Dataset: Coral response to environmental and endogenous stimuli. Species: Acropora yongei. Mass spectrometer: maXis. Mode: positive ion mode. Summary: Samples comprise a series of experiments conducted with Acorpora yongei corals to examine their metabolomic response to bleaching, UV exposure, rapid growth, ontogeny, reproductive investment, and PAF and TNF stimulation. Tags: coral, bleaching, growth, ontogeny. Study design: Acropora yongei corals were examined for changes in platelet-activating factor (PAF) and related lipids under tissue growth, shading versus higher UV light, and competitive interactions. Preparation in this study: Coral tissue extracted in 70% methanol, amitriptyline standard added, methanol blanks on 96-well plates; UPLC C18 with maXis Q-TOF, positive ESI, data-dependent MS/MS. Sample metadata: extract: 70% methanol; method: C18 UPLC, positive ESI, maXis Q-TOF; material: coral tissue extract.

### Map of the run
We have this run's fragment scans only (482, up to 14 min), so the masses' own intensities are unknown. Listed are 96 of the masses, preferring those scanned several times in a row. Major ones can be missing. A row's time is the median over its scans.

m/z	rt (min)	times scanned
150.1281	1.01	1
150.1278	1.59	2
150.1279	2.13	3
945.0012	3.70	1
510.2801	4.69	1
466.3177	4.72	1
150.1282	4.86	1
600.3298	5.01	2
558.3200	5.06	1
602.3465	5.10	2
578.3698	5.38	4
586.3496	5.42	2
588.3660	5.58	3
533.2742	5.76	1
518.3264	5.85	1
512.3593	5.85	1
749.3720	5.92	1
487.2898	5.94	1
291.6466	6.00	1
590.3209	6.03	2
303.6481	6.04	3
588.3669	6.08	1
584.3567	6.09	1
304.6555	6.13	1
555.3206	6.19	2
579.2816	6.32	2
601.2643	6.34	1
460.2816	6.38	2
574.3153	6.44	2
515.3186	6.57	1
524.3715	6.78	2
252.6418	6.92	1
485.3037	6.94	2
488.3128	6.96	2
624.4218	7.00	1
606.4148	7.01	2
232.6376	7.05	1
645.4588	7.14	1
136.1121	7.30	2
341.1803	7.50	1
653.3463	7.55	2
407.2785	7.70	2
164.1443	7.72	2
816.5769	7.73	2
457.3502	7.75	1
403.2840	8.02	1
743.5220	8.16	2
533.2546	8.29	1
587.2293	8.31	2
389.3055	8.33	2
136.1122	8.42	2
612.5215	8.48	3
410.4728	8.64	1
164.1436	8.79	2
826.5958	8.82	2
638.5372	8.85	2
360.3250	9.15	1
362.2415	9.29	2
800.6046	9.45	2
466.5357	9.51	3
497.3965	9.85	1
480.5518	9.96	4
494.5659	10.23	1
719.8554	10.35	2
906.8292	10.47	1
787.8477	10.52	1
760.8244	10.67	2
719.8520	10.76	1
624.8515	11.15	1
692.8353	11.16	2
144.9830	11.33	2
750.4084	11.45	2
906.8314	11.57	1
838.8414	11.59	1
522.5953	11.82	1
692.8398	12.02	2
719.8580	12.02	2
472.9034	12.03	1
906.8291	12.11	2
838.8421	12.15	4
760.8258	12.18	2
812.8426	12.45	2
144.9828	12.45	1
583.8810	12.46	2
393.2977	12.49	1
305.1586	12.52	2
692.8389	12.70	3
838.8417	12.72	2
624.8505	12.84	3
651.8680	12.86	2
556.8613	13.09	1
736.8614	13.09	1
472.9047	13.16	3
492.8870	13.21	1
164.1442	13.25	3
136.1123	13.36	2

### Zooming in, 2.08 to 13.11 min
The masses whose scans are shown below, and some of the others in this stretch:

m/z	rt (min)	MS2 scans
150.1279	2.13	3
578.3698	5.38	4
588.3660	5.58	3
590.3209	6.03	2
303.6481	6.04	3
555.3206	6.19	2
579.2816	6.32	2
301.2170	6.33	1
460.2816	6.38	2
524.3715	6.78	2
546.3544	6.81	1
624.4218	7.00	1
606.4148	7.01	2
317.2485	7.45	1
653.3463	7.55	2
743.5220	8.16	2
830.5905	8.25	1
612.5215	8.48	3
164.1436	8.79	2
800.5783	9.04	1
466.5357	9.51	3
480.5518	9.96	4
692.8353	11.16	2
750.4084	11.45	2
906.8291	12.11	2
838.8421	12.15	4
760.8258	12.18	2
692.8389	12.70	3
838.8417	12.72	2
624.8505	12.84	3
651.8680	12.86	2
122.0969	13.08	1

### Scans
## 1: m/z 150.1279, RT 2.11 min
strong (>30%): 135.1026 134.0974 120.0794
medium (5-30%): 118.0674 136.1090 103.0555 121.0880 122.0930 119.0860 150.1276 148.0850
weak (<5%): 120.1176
Composition C10H16N+; not identified further. Estimated probability 1.00.
Peaks: 119.0860 C9H11+ (CH5N lost); 120.0794 C8H10N+ (C2H6 lost); 134.0974 C9H12N+ (CH4 lost); 150.1276 C10H16N+ precursor

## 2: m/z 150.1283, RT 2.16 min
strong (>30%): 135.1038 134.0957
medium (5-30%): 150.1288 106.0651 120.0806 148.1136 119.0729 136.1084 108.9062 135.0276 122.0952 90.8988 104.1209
Composition C10H16N+; not identified further. Estimated probability 1.00.
Peaks: 106.0651 C7H8N+ (C3H8 lost); 120.0806 C8H10N+ (C2H6 lost); 122.0952 C8H12N+ (C2H4 lost); 134.0957 C9H12N+ (CH4 lost); 150.1288 C10H16N+ precursor

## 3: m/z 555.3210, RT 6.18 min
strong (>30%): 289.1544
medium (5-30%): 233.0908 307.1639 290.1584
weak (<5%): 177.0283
Composition C24H54NaO8P2+; not identified further. Estimated probability 0.98. Class: Organic phosphoric acids and derivatives.
Peaks: 233.0908 C8H19NaO4P+

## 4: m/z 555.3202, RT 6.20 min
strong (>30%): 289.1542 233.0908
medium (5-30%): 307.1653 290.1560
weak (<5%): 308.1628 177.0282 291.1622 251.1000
Composition C24H54NaO8P2+; not identified further. Estimated probability 0.98.

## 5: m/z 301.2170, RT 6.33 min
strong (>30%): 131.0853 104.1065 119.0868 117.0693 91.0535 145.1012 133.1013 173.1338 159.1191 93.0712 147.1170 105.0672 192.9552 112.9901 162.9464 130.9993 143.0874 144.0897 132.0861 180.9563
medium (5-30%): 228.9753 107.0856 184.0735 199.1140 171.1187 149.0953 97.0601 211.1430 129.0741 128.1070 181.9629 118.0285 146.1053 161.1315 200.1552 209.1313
Composition C20H29O2+; not identified further. Estimated probability 0.99.
Peaks: 91.0535 C7H7+; 93.0712 C7H9+; 107.0856 C8H11+; 117.0693 C9H9+; 119.0868 C9H11+; 131.0853 C10H11+; 133.1013 C10H13+; 143.0874 C11H11+; 145.1012 C11H13+; 147.1170 C11H15+; 149.0953 C10H13O+; 161.1315 C12H17+; 171.1187 C13H15+; 173.1338 C13H17+; 199.1140 C14H15O+

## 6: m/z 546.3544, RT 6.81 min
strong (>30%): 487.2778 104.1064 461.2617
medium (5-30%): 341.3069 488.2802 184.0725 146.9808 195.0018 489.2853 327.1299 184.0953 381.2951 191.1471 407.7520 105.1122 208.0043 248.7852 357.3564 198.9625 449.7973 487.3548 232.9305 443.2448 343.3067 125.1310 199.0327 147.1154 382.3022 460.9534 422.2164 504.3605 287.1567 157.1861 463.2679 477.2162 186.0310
A weak lead: LPC 18:0, C26H54NO7P, [M+Na]+. Estimated probability 0.56.
Peaks: 104.1064 C5H14NO+; 125.1310 C9H17+; 146.9808 C2H5NaO4P+; 195.0018 C3H9NaO6P+; 341.3069 C21H41O3+; 461.2617 C21H43NaO7P+ (C5H11N lost); 487.2778 C23H45NaO7P+ (C3H9N lost)

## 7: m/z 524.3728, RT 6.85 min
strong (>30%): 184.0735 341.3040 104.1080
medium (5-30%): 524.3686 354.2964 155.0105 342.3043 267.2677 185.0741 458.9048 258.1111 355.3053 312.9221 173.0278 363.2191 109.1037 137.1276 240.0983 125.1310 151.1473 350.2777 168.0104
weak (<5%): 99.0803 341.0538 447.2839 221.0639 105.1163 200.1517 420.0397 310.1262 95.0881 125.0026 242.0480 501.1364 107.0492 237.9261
Appears at about the same time as scan 6, and the two masses fit one molecule, C26H54NO7P, as [M+Na]+ there and [M+H]+ here. The ion is then C26H55NO7P+.
Peaks: 99.0803 C6H11O+; 104.1080 C5H14NO+; 107.0492 C7H7O+; 125.1310 C9H17+; 151.1473 C11H19+; 155.0105 C3H8O5P+; 240.0983 C8H19NO5P+; 267.2677 C18H35O+; 341.3040 C21H41O3+; 350.2777 C18H41NO3P+; 354.2964 C21H40NO3+; 447.2839 C23H44O6P+; 524.3686 C26H55NO7P+ precursor

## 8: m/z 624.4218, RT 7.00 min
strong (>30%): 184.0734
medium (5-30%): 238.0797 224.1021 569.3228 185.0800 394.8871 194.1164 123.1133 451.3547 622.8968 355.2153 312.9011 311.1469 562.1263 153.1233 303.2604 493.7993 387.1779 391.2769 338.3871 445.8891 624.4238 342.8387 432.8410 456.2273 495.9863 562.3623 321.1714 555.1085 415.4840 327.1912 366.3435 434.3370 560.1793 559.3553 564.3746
Best ion formula, uncertain: C31H63NO9P+. This ion alone may not settle the call. Estimated probability 0.58.
Peaks: 185.0800 C9H13O4+; 194.1164 C11H16NO2+; 224.1021 C8H19NO4P+; 311.1469 C16H23O6+; 321.1714 C18H25O5+; 327.1912 C14H32O6P+; 387.1779 C15H32O9P+; 434.3370 C23H49NO4P+; 451.3547 C24H52O5P+; 624.4238 C31H63NO9P+ precursor

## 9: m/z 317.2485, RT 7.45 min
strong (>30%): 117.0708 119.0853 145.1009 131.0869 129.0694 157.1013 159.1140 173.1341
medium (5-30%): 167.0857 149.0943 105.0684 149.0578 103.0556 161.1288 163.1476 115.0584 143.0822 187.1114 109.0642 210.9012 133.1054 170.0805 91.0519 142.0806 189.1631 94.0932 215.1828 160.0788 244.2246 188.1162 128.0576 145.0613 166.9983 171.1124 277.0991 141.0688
Composition C21H33O2+; not identified further. Estimated probability 0.99.
Peaks: 103.0556 C8H7+; 105.0684 C8H9+; 109.0642 C7H9O+; 117.0708 C9H9+; 119.0853 C9H11+; 129.0694 C10H9+; 131.0869 C10H11+; 141.0688 C11H9+; 145.1009 C11H13+; 149.0578 C9H9O2+; 149.0943 C10H13O+; 157.1013 C12H13+; 163.1476 C12H19+; 167.0857 C13H11+; 173.1341 C13H17+; 187.1114 C13H15O+; 189.1631 C14H21+

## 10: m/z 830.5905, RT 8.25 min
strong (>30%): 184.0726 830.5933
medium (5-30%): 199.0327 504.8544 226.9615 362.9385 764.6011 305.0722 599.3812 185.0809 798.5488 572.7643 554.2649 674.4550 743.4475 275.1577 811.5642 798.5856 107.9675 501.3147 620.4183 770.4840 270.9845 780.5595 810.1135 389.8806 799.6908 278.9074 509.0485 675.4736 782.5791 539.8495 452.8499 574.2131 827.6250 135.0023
Composition C45H85NO10P+; not identified further. This scan alone may not settle the call.

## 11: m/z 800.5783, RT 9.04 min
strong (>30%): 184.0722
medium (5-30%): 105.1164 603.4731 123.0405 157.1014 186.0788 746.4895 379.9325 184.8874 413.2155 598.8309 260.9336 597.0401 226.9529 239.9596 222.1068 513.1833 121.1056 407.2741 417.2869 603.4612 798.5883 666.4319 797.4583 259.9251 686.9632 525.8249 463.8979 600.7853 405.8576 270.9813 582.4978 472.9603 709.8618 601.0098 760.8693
Best ion formula, uncertain: C44H83NO9P+. This scan alone may not settle the call. Some main peaks are unassigned, so the spectrum may be mixed.

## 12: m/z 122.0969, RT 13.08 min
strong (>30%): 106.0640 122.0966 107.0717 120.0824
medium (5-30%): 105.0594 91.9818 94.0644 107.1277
Likely formula C8H11N ([M+H]+, ion C8H12N+). This scan alone may not settle the call. Estimated probability 0.71.
Ranked candidates for C8H11N [M+H]+: N,N-Dimethylaniline, CN(C)c1ccccc1: 42%; 2,4,6-Trimethylpyridine, Cc1cc(C)nc(C)c1: 4%; none of these: 54%
Peaks: 94.0644 C6H8N+ (C2H4 lost); 106.0640 C7H8N+ (CH4 lost); 122.0966 C8H12N+ precursor

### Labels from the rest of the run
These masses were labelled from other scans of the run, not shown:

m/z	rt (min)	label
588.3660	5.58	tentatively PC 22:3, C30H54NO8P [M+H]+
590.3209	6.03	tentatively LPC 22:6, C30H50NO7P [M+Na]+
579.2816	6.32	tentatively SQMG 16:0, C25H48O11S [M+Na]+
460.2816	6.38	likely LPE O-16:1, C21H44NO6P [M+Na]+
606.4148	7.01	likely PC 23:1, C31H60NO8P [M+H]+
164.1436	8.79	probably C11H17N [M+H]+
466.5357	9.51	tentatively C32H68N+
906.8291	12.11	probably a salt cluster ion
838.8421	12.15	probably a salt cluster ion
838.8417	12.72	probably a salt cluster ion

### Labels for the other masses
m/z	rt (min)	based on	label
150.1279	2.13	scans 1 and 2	C10H16N+
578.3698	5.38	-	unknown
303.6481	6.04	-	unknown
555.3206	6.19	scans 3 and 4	C24H54NaO8P2+
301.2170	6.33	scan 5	C20H29O2+
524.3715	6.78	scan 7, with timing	probably [M+H]+ of the molecule that gives 546.3544 (tentatively LPC 18:0)
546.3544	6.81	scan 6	tentatively LPC 18:0, C26H54NO7P [M+Na]+
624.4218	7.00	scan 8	tentatively C31H63NO9P+
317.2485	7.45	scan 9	C21H33O2+
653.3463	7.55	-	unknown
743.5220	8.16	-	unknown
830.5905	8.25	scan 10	probably C45H85NO10P+
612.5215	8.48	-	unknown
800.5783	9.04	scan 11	tentatively C44H83NO9P+ (the spectrum may be mixed)
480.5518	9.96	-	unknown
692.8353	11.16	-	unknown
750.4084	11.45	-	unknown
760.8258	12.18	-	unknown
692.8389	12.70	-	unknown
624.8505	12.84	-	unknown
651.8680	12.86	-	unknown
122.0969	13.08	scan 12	probably C8H11N [M+H]+

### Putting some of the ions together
- At 6.81 min, 2 masses probably come from one molecule, tentatively LPC 18:0 (C26H54NO7P): 546.3544 [M+Na]+ and 524.3715 [M+H]+.